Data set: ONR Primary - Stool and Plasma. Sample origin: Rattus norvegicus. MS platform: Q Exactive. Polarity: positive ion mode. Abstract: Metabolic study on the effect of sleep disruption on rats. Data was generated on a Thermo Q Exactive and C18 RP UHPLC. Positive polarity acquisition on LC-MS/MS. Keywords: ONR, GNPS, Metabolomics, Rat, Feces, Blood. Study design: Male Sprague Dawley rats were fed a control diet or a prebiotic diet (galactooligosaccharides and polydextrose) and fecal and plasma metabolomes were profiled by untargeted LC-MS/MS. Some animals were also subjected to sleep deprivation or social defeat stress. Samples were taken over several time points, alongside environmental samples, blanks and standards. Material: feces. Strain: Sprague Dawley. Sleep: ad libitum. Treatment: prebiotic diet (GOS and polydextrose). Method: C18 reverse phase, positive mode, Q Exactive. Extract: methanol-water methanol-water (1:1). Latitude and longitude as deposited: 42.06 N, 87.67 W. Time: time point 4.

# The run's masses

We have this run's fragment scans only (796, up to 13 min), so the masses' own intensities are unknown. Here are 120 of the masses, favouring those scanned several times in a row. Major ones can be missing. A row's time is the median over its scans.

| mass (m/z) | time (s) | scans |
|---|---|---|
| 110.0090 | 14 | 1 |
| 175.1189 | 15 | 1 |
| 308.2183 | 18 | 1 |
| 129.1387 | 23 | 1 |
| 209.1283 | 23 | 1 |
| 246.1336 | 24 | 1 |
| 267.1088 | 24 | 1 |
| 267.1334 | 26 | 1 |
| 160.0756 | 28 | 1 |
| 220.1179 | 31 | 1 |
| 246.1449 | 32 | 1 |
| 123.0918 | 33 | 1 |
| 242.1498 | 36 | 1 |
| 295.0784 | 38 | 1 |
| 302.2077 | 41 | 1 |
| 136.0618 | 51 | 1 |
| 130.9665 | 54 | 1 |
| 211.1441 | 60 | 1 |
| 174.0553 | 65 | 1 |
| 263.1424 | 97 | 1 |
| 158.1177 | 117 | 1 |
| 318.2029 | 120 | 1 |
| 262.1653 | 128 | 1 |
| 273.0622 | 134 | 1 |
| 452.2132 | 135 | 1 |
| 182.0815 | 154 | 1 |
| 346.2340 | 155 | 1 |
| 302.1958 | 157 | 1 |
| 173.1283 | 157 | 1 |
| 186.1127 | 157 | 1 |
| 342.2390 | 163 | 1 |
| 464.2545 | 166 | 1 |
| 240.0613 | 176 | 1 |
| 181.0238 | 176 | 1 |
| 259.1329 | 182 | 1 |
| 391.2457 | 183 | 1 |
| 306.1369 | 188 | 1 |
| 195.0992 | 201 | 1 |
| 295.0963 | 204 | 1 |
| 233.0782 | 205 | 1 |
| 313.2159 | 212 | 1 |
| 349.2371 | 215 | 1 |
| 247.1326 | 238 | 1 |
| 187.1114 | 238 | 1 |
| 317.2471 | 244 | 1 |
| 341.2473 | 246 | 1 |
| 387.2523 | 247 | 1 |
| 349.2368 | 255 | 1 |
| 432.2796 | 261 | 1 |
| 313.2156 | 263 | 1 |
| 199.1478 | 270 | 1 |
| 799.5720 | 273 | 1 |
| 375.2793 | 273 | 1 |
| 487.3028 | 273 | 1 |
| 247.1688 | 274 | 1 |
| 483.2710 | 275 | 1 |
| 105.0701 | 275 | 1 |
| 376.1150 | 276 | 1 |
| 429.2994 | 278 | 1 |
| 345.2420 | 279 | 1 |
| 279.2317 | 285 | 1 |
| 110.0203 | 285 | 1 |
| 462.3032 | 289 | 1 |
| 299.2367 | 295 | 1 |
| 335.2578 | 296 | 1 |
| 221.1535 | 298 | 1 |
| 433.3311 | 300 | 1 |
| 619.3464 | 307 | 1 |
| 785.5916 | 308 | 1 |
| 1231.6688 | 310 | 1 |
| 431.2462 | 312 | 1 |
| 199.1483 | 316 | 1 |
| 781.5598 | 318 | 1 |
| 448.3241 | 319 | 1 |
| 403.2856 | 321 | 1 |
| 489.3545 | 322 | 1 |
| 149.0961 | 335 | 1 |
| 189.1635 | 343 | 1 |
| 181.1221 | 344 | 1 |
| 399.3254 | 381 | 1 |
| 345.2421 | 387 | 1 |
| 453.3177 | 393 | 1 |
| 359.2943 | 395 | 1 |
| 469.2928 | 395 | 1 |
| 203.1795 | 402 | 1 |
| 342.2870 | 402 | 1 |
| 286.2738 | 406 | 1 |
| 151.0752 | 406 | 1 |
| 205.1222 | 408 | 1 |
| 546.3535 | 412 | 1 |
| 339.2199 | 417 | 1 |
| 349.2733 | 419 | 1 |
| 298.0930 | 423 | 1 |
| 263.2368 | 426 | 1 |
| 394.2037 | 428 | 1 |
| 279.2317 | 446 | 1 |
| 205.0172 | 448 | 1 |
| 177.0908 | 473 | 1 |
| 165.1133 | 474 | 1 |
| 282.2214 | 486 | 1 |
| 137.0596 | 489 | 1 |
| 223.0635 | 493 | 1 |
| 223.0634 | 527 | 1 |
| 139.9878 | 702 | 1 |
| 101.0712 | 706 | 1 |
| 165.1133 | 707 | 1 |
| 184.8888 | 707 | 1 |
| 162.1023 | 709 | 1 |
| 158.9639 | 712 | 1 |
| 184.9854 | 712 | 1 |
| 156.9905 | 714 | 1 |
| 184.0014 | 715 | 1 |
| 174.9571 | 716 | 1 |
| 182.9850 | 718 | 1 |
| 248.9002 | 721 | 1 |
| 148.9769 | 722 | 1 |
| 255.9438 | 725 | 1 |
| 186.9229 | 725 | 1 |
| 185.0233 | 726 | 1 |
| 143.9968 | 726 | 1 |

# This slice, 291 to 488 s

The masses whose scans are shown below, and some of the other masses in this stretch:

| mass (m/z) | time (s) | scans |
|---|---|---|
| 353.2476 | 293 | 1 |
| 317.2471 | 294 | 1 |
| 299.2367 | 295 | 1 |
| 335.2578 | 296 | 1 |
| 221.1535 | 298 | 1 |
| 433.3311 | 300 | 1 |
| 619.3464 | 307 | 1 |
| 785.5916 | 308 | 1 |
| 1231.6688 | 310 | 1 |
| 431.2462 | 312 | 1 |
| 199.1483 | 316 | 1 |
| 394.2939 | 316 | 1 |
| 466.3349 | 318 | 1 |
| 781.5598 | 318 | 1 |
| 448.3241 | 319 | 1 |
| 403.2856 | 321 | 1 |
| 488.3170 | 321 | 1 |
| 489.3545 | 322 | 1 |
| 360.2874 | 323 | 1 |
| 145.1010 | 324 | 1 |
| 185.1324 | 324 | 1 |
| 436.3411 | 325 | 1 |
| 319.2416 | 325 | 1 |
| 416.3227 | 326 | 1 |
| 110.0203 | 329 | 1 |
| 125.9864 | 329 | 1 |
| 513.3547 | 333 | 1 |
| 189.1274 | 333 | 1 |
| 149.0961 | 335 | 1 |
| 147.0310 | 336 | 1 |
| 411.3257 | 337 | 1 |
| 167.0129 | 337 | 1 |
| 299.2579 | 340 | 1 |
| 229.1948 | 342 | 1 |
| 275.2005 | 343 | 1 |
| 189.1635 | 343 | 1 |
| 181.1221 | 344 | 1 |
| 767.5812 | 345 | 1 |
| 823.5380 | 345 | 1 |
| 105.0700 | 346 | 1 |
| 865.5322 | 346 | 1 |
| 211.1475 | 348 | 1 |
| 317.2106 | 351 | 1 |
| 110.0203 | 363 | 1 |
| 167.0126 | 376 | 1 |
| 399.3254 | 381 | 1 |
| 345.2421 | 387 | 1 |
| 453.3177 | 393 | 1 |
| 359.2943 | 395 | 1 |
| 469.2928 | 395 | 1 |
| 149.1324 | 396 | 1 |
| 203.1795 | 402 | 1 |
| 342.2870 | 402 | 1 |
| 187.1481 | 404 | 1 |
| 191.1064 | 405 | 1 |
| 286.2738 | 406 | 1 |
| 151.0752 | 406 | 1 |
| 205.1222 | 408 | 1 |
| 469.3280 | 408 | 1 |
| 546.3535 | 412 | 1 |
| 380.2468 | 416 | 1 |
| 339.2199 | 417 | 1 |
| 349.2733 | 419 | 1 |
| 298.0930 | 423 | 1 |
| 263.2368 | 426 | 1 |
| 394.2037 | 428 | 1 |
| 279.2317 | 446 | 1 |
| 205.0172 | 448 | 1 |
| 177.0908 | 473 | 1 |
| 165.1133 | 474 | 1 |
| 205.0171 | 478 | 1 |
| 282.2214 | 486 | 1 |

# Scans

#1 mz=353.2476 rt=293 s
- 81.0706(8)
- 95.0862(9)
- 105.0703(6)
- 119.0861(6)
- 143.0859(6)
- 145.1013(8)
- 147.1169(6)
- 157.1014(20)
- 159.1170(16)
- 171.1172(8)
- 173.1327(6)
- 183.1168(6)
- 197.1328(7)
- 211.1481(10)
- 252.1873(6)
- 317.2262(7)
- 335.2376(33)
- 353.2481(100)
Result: Composition C24H33O2+; not identified further. Estimated probability 0.99.
Peak assignments:
  m/z 81.0706 C6H9+
  m/z 95.0862 C7H11+
  m/z 105.0703 C8H9+
  m/z 119.0861 C9H11+
  m/z 143.0859 C11H11+
  m/z 145.1013 C11H13+
  m/z 147.1169 C11H15+
  m/z 157.1014 C12H13+ (loss of C12H20O2)
  m/z 159.1170 C12H15+ (loss of C12H18O2)
  m/z 171.1172 C13H15+ (loss of C11H18O2)
  m/z 173.1327 C13H17+ (loss of C11H16O2)
  m/z 183.1168 C14H15+ (loss of C10H18O2)
  m/z 197.1328 C15H17+ (loss of C9H16O2)
  m/z 211.1481 C16H19+ (loss of C8H14O2)
  m/z 252.1873 C19H24+•
  m/z 317.2262 C24H29+ (loss of 2 H2O)
  m/z 335.2376 C24H31O+ (loss of H2O)
  m/z 353.2481 precursor

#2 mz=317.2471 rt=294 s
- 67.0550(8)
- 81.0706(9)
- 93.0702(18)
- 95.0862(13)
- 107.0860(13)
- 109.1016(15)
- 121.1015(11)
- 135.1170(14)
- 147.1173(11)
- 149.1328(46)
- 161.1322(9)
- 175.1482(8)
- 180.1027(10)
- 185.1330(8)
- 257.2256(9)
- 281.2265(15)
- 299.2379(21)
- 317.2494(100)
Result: Composition C21H33O2+; not identified further. Estimated probability 1.00.
Peak assignments:
  m/z 67.0550 C5H7+
  m/z 81.0706 C6H9+
  m/z 93.0702 C7H9+
  m/z 95.0862 C7H11+
  m/z 107.0860 C8H11+
  m/z 109.1016 C8H13+
  m/z 121.1015 C9H13+ (loss of C12H20O2)
  m/z 135.1170 C10H15+ (loss of C11H18O2)
  m/z 147.1173 C11H15+ (loss of C10H18O2)
  m/z 149.1328 C11H17+ (loss of C10H16O2)
  m/z 161.1322 C12H17+ (loss of C9H16O2)
  m/z 175.1482 C13H19+ (loss of C8H14O2)
  m/z 185.1330 C14H17+ (loss of C7H16O2)
  m/z 281.2265 C21H29+ (loss of 2 H2O)
  m/z 299.2379 C21H31O+ (loss of H2O)
  m/z 317.2494 precursor
Possible structures for C21H32O2 [M+H]+ (probability):
  CC(=O)C1=CCC2C3CCC4CC(O)CCC4(C)C3CCC12C, p=0.23
  CC(=O)C1CC(=O)C2C3CCC4CCCCC4(C)C3CCC12C, p=0.03
  other, p=0.74

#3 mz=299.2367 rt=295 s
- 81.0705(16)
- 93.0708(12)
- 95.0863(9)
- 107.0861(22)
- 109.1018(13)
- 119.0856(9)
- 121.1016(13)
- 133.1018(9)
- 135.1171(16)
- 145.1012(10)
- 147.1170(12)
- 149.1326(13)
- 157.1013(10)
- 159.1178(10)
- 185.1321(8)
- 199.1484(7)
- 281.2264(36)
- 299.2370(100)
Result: Composition C21H31O+; not identified further. Estimated probability 1.00.
Peak assignments:
  m/z 81.0705 C6H9+
  m/z 93.0708 C7H9+
  m/z 95.0863 C7H11+
  m/z 107.0861 C8H11+ (loss of C13H20O)
  m/z 109.1018 C8H13+ (loss of C13H18O)
  m/z 119.0856 C9H11+ (loss of C12H20O)
  m/z 121.1016 C9H13+ (loss of C12H18O)
  m/z 133.1018 C10H13+ (loss of C11H18O)
  m/z 135.1171 C10H15+ (loss of C11H16O)
  m/z 145.1012 C11H13+ (loss of C10H18O)
  m/z 147.1170 C11H15+ (loss of C10H16O)
  m/z 149.1326 C11H17+ (loss of C10H14O)
  m/z 157.1013 C12H13+ (loss of C9H18O)
  m/z 159.1178 C12H15+ (loss of C9H16O)
  m/z 185.1321 C14H17+ (loss of C7H14O)
  m/z 199.1484 C15H19+ (loss of C6H12O)
  m/z 281.2264 C21H29+ (loss of H2O)
  m/z 299.2370 precursor

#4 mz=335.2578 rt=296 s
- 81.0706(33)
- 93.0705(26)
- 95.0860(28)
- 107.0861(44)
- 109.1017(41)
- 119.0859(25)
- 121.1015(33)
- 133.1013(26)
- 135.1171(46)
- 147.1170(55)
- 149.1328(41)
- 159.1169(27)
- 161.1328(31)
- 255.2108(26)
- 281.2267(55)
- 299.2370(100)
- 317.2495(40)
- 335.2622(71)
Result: [M+H]+ of C21H34O3. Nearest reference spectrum 11-Keto-pregnanediol, CC(O)C1CCC2C3CCC4CC(O)CCC4(C)C3C(=O)CC12C; the fit is partial, so an isomer is as likely.
Peak assignments:
  m/z 95.0860 C7H11+
  m/z 107.0861 C8H11+
  m/z 109.1017 C8H13+
  m/z 119.0859 C9H11+
  m/z 121.1015 C9H13+
  m/z 133.1013 C10H13+
  m/z 135.1171 C10H15+
  m/z 147.1170 C11H15+ (loss of C10H20O3)
  m/z 149.1328 C11H17+ (loss of C10H18O3)
  m/z 159.1169 C12H15+ (loss of C9H20O3)
  m/z 161.1328 C12H17+ (loss of C9H18O3)
  m/z 255.2108 C19H27+
  m/z 281.2267 C21H29+ (loss of 3 H2O)
  m/z 299.2370 C21H31O+ (loss of 2 H2O)
  m/z 335.2622 precursor

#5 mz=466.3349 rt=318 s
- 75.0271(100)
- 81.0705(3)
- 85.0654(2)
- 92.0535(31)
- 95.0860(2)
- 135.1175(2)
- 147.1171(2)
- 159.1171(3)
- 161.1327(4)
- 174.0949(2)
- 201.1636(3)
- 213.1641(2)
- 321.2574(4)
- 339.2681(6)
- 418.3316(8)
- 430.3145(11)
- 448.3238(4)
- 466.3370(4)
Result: Tentatively CSCCNC(=O)CCC(C)C1CCC2C3CCC4CC(O)CCC4(C)C3CC(O)C12C or a related isomer (C27H47NO3S, [M+H]+). Estimated probability 0.52.
Peak assignments:
  m/z 75.0271 C3H7S+
  m/z 92.0535 C3H10NS+
  m/z 339.2681 C24H35O+
  m/z 418.3316 C26H44NO3+ (loss of CH4S)
  m/z 430.3145 C27H44NOS+ (loss of 2 H2O)
  m/z 466.3370 precursor
Possible structures for C27H47NO3S [M+H]+ (probability):
  CSCCNC(=O)CCC(C)C1CCC2C3CCC4CC(O)CCC4(C)C3CC(O)C12C, p=0.32
  CSCCNC(=O)CCC(C)C1CCC2C3C(O)CC4CC(O)CCC4(C)C3CCC12C, p=0.19
  other, p=0.49

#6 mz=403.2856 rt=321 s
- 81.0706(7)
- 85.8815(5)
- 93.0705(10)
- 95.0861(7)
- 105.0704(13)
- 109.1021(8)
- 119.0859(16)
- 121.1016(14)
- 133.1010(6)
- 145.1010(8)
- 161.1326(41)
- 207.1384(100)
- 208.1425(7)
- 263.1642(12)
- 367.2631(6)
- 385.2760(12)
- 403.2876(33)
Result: Losses from the precursor: H2O to 385.2760. By mass alone: 161.1326 C12H17+, 133.1010 C10H13+, 121.1016 C9H13+, 119.0859 C9H11+, 105.0704 C8H9+, 95.0861 C7H11+, 93.0705 C7H9+.

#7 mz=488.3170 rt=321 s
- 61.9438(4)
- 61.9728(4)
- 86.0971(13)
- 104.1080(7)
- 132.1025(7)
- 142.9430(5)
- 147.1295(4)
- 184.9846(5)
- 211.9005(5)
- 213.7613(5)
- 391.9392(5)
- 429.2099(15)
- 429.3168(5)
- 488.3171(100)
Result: Elutes with scan 5, and together they fit one molecule, C27H47NO3S, as [M+H]+ there and [M+Na]+ here. That would make the ion C27H47NNaO3S+.

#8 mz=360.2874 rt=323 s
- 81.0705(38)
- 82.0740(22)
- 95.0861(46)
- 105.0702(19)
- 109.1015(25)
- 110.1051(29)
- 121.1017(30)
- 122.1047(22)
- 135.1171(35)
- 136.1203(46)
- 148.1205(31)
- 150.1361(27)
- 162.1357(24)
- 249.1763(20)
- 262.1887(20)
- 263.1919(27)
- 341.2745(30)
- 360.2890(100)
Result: By mass alone: 135.1171 C10H15+, 121.1017 C9H13+, 109.1015 C8H13+, 105.0702 C8H9+, 95.0861 C7H11+, 81.0705 C6H9+.

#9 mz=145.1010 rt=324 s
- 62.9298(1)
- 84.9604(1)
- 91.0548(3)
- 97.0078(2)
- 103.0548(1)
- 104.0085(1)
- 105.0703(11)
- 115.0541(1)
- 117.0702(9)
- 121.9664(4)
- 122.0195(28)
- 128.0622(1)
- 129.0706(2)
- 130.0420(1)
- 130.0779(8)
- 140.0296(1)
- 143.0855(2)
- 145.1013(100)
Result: Composition C11H13+; not identified further.

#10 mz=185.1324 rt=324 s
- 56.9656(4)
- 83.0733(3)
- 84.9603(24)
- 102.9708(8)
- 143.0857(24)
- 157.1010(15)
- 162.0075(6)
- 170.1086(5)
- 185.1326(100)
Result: Tentative composition C14H17+. This scan alone may not settle the call.

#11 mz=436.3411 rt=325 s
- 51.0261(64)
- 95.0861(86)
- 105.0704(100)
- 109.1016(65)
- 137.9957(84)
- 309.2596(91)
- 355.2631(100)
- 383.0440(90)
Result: Tentative composition C26H46NO4+. Estimated probability 0.71.
Peak assignments:
  m/z 95.0861 C7H11+
  m/z 105.0704 C8H9+
  m/z 109.1016 C8H13+
  m/z 355.2631 C24H35O2+

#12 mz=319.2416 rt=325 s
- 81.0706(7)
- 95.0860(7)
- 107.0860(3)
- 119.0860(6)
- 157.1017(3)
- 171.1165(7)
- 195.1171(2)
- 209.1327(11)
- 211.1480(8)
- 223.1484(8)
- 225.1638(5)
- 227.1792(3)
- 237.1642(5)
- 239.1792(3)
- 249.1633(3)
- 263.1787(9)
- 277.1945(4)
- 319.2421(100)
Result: Tentative composition C24H31+. This scan alone may not settle the call. Estimated probability 0.89.
Peak assignments:
  m/z 81.0706 C6H9+
  m/z 95.0860 C7H11+
  m/z 107.0860 C8H11+
  m/z 119.0860 C9H11+
  m/z 157.1017 C12H13+ (loss of C12H18)
  m/z 171.1165 C13H15+ (loss of C11H16)
  m/z 195.1171 C15H15+ (loss of C9H16)
  m/z 209.1327 C16H17+ (loss of C8H14)
  m/z 211.1480 C16H19+ (loss of C8H12)
  m/z 223.1484 C17H19+ (loss of C7H12)
  m/z 225.1638 C17H21+ (loss of C7H10)
  m/z 227.1792 C17H23+ (loss of C7H8)
  m/z 237.1642 C18H21+ (loss of C6H10)
  m/z 239.1792 C18H23+ (loss of C6H8)
  m/z 319.2421 precursor

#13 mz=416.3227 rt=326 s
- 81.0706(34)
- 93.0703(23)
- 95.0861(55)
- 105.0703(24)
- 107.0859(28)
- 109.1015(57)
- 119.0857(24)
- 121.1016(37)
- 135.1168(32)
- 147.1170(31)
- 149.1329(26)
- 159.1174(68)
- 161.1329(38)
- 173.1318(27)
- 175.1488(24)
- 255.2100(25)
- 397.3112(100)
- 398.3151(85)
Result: Tentative composition C27H43O3+. The selected precursor is its M+1 isotope peak. Estimated probability 0.78.

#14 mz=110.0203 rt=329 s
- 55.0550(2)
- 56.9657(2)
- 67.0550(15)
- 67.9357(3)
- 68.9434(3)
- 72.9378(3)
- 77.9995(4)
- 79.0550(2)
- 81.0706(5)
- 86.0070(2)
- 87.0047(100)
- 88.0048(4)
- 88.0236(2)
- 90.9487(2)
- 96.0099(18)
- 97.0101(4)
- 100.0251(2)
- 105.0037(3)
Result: Likely inorganic or metal-containing ion. This scan alone may not settle the call. Estimated probability 0.89.

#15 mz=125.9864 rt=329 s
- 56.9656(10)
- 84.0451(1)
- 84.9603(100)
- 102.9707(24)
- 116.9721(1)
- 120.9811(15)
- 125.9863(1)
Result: Reads as calcium adduct ion (CaC3H4NO2+). Estimated probability 0.65.

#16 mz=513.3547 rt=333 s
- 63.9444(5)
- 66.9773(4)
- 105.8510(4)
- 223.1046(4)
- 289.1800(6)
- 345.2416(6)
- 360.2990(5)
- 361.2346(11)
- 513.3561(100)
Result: Likely formula C30H50O5 ([M+Na]+, ion C30H50NaO5+). Estimated probability 0.70.
Peak assignments:
  m/z 289.1800 C18H25O3+
  m/z 345.2416 C20H34NaO3+ (loss of C10H16O2)
  m/z 361.2346 C20H34NaO4+ (loss of C10H16O)
  m/z 513.3561 precursor

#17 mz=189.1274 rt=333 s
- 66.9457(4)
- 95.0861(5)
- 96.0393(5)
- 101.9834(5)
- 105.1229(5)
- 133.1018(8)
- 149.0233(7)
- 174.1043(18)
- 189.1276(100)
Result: Likely formula C13H16O ([M+H]+, ion C13H17O+). Estimated probability 0.81.
Peak assignments:
  m/z 95.0861 C7H11+ (loss of C6H6O)
  m/z 133.1018 C10H13+ (loss of C3H4O)
  m/z 174.1043 C12H14O+•
  m/z 189.1276 precursor
Possible structures for C13H16O [M+H]+ (probability):
  6,7,8-trimethyl-3,4-dihydro-1H-naphthalen-2-one, Cc1cc2c(c(C)c1C)CC(=O)CC2, p=0.22
  7-methyl-1-propylidene-5,6-dihydro-4H-inden-2-one, CCC=C1C(=O)C=C2CCCC(C)=C21, p=0.14
  1-(2,3,4,5-tetramethylphenyl)prop-2-en-1-one, C=CC(=O)c1cc(C)c(C)c(C)c1C, p=0.09
  other, p=0.55

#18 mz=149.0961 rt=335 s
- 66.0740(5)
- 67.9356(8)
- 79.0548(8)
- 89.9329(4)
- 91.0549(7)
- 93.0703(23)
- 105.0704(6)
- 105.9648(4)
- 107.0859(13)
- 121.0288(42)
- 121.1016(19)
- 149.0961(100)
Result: Composition C10H13O+; not identified further. Estimated probability 1.00.
Peak assignments:
  m/z 79.0548 C6H7+ (loss of C4H6O)
  m/z 91.0549 C7H7+ (loss of C3H6O)
  m/z 93.0703 C7H9+ (loss of C3H4O)
  m/z 105.0704 C8H9+ (loss of C2H4O)
  m/z 107.0859 C8H11+ (loss of C2H2O)
  m/z 121.1016 C9H13+ (loss of CO)
  m/z 149.0961 precursor

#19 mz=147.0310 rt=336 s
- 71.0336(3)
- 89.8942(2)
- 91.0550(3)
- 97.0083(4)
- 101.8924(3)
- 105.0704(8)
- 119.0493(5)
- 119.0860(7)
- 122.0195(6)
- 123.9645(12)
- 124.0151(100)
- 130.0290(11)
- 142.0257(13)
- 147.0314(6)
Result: Unknown.

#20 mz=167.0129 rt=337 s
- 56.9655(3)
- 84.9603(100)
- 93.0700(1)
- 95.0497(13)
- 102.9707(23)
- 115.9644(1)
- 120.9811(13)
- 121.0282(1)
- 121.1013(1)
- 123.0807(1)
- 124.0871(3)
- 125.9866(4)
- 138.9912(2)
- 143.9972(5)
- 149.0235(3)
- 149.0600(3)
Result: Likely inorganic or metal-containing ion. Estimated probability 0.80.

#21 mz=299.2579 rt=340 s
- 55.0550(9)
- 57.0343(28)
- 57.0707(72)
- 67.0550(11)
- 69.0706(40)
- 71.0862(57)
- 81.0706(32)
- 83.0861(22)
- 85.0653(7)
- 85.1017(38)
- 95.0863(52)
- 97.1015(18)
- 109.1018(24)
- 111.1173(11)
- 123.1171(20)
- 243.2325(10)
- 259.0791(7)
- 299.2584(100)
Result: A weak lead: MG 15:0, C18H36O4, [M+H-H2O]+. Estimated probability 0.52.
Peak assignments:
  m/z 55.0550 C4H7+
  m/z 57.0343 C3H5O+
  m/z 57.0707 C4H9+
  m/z 67.0550 C5H7+
  m/z 69.0706 C5H9+
  m/z 71.0862 C5H11+
  m/z 81.0706 C6H9+
  m/z 83.0861 C6H11+
  m/z 85.0653 C5H9O+
  m/z 85.1017 C6H13+
  m/z 95.0863 C7H11+
  m/z 97.1015 C7H13+
  m/z 109.1018 C8H13+ (loss of C10H22O3)
  m/z 111.1173 C8H15+ (loss of C10H20O3)
  m/z 123.1171 C9H15+ (loss of C9H20O3)
  m/z 243.2325 C15H31O2+ (loss of C3H4O)
  m/z 299.2584 precursor

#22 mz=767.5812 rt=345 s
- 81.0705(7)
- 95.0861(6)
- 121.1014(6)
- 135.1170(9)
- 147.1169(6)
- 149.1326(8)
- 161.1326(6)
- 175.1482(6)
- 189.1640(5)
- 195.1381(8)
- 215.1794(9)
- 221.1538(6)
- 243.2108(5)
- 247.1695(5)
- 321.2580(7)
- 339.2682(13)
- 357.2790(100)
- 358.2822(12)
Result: Tentatively CC(CCC(=O)OC1CCC2(C)C(CCC3C2CC(O)C2(C)C(C(C)CCC(=O)O)CCC32)C1)C1CCC2C3CCC4CC(O)CCC4(C)C3CC(O)C12C or a related isomer (C48H78O7, [M+H]+). Estimated probability 0.51.
Peak assignments:
  m/z 81.0705 C6H9+
  m/z 95.0861 C7H11+
  m/z 121.1014 C9H13+
  m/z 135.1170 C10H15+
  m/z 147.1169 C11H15+
  m/z 149.1326 C11H17+
  m/z 161.1326 C12H17+
  m/z 175.1482 C13H19+
  m/z 189.1640 C14H21+
  m/z 195.1381 C12H19O2+
  m/z 215.1794 C16H23+
  m/z 221.1538 C14H21O2+
  m/z 243.2108 C18H27+
  m/z 247.1695 C16H23O2+
  m/z 321.2580 C24H33+
  m/z 339.2682 C24H35O+
  m/z 357.2790 C24H37O2+

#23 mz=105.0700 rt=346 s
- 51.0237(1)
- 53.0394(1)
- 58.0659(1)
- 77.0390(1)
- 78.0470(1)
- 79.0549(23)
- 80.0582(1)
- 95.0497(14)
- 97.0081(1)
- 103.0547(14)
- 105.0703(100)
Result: Composition C8H9+; not identified further.

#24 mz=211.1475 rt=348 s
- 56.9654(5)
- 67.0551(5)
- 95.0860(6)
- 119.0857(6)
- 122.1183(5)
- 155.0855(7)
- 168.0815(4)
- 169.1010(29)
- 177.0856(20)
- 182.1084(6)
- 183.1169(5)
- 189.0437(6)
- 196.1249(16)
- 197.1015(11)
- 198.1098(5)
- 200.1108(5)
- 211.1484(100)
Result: Composition C16H19+; not identified further. This scan alone may not settle the call. Estimated probability 0.98.
Peak assignments:
  m/z 67.0551 C5H7+ (loss of C11H12)
  m/z 95.0860 C7H11+ (loss of C9H8)
  m/z 119.0857 C9H11+ (loss of C7H8)
  m/z 155.0855 C12H11+ (loss of C4H8)
  m/z 169.1010 C13H13+ (loss of C3H6)
  m/z 182.1084 C14H14+•
  m/z 183.1169 C14H15+ (loss of C2H4)
  m/z 196.1249 C15H16+•
  m/z 211.1484 precursor

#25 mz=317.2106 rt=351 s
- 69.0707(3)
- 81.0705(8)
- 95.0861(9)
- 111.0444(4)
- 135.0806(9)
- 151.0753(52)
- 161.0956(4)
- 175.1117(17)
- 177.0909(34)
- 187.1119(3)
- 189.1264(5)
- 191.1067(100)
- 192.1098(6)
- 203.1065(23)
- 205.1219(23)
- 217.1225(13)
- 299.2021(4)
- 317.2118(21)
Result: Likely formula C20H28O3 ([M+H]+, ion C20H29O3+). Estimated probability 0.79.
Peak assignments:
  m/z 81.0705 C6H9+
  m/z 95.0861 C7H11+
  m/z 135.0806 C9H11O+ (loss of C11H18O2)
  m/z 151.0753 C9H11O2+ (loss of C11H18O)
  m/z 175.1117 C12H15O+ (loss of C8H14O2)
  m/z 177.0909 C11H13O2+ (loss of C9H16O)
  m/z 191.1067 C12H15O2+ (loss of C8H14O)
  m/z 203.1065 C13H15O2+ (loss of C7H14O)
  m/z 205.1219 C13H17O2+ (loss of C7H12O)
  m/z 217.1225 C14H17O2+ (loss of C6H12O)
  m/z 317.2118 precursor
Possible structures for C20H28O3 [M+H]+ (probability):
  CC(C)=CCCC(C=O)C1CCC(C)c2c(O)cc(C)c(O)c21, p=0.13
  other, p=0.87

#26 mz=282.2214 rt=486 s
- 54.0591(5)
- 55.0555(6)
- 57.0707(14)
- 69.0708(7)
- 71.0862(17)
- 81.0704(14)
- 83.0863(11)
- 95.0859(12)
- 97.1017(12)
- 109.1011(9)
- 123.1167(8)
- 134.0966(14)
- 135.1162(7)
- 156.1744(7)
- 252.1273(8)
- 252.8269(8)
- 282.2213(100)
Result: Composition C20H28N+; not identified further. Estimated probability 0.99.
Peak assignments:
  m/z 57.0707 C4H9+
  m/z 69.0708 C5H9+
  m/z 71.0862 C5H11+
  m/z 81.0704 C6H9+
  m/z 83.0863 C6H11+ (loss of C14H17N)
  m/z 95.0859 C7H11+ (loss of C13H17N)
  m/z 97.1017 C7H13+ (loss of C13H15N)
  m/z 109.1011 C8H13+ (loss of C12H15N)
  m/z 123.1167 C9H15+ (loss of C11H13N)
  m/z 134.0966 C9H12N+ (loss of C11H16)
  m/z 135.1162 C10H15+ (loss of C10H13N)
  m/z 156.1744 C10H22N+ (loss of C10H6)
  m/z 282.2213 precursor

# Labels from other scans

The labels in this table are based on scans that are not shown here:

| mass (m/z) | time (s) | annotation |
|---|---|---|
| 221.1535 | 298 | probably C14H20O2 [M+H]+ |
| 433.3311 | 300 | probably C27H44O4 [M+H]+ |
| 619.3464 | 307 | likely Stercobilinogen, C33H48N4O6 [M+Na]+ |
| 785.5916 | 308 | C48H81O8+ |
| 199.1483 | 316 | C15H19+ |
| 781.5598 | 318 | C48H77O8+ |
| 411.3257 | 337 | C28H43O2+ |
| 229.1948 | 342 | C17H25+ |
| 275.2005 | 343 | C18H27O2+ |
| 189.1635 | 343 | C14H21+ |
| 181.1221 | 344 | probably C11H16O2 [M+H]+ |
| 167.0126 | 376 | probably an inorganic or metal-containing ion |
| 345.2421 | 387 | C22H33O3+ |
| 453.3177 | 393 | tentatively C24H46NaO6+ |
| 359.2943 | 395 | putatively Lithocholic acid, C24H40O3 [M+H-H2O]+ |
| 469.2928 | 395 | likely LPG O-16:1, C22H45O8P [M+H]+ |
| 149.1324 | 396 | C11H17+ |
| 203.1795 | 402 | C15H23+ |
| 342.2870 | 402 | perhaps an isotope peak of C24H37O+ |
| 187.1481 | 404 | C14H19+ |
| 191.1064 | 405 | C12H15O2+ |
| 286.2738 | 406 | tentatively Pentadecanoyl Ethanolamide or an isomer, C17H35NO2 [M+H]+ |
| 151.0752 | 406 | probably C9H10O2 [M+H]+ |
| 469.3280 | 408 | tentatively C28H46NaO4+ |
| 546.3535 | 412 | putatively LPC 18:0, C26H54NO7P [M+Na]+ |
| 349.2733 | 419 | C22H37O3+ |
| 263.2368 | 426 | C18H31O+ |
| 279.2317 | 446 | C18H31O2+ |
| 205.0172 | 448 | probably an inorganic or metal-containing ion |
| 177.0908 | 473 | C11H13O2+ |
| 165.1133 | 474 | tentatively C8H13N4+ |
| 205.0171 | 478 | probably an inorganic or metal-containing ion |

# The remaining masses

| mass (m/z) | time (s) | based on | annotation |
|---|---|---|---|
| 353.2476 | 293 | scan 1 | C24H33O2+ |
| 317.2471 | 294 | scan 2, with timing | probably [M+H-H2O]+ of the molecule that gives 335.2578 (tentatively 11-Keto-pregnanediol or an isomer) |
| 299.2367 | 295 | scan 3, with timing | probably [M+H-2H2O]+ of the molecule that gives 335.2578 (tentatively 11-Keto-pregnanediol or an isomer) |
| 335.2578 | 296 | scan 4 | tentatively 11-Keto-pregnanediol or an isomer, C21H34O3 [M+H]+ |
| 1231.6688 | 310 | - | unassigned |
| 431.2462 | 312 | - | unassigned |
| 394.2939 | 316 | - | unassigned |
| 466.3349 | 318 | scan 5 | tentatively CSCCNC(=O)CCC(C)C1CCC2C3CCC4CC(O)CCC4(C)C3CC(O)C12C or an isomer, C27H47NO3S [M+H]+ |
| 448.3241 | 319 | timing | probably [M+H-H2O]+ of the molecule that gives 466.3349 (C27H47NO3S) |
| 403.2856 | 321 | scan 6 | unassigned |
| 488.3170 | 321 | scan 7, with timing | probably [M+Na]+ of the molecule that gives 466.3349 (C27H47NO3S) |
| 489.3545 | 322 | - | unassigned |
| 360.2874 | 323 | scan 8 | unassigned |
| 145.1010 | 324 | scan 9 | probably C11H13+ |
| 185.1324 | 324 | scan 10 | tentatively C14H17+ |
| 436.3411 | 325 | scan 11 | tentatively C26H46NO4+ |
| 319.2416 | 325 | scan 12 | tentatively C24H31+ |
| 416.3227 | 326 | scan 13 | perhaps an isotope peak of C27H43O3+ |
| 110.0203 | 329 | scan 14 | probably an inorganic or metal-containing ion |
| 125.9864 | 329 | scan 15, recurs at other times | probably a calcium adduct ion (perhaps background, or a peak's tail) |
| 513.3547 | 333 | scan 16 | probably C30H50O5 [M+Na]+ |
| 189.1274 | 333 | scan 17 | probably C13H16O [M+H]+ |
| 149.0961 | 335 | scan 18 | C10H13O+ |
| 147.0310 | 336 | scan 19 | unassigned |
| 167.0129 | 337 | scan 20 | probably an inorganic or metal-containing ion |
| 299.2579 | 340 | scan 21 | tentatively MG 15:0, C18H36O4 [M+H-H2O]+ |
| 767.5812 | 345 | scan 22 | tentatively CC(CCC(=O)OC1CCC2(C)C(CCC3C2CC(O)C2(C)C(C(C)CCC(=O)O)CCC32)C1)C1CCC2C3CCC4CC(O)CCC4(C)C3CC(O)C12C or an isomer, C48H78O7 [M+H]+ |
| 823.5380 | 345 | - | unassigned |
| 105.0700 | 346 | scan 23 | probably C8H9+ |
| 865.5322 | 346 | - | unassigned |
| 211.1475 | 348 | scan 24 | probably C16H19+ |
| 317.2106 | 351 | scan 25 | probably C20H28O3 [M+H]+ |
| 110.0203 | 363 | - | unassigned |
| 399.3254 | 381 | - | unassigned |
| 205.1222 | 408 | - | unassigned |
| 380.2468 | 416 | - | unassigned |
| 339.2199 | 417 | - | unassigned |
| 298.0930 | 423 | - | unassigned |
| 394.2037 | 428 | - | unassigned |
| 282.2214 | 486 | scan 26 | C20H28N+ |

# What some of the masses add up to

- At 296 s, 3 masses probably come from one molecule, tentatively 11-Keto-pregnanediol or an isomer (C21H34O3): 335.2578 [M+H]+, 317.2471 [M+H-H2O]+ and 299.2367 [M+H-2H2O]+.
- At 318 s, 3 masses probably come from one molecule, tentatively CSCCNC(=O)CCC(C)C1CCC2C3CCC4CC(O)CCC4(C)C3CC(O)C12C or an isomer (C27H47NO3S): 466.3349 [M+H]+, 488.3170 [M+Na]+ and 448.3241 [M+H-H2O]+.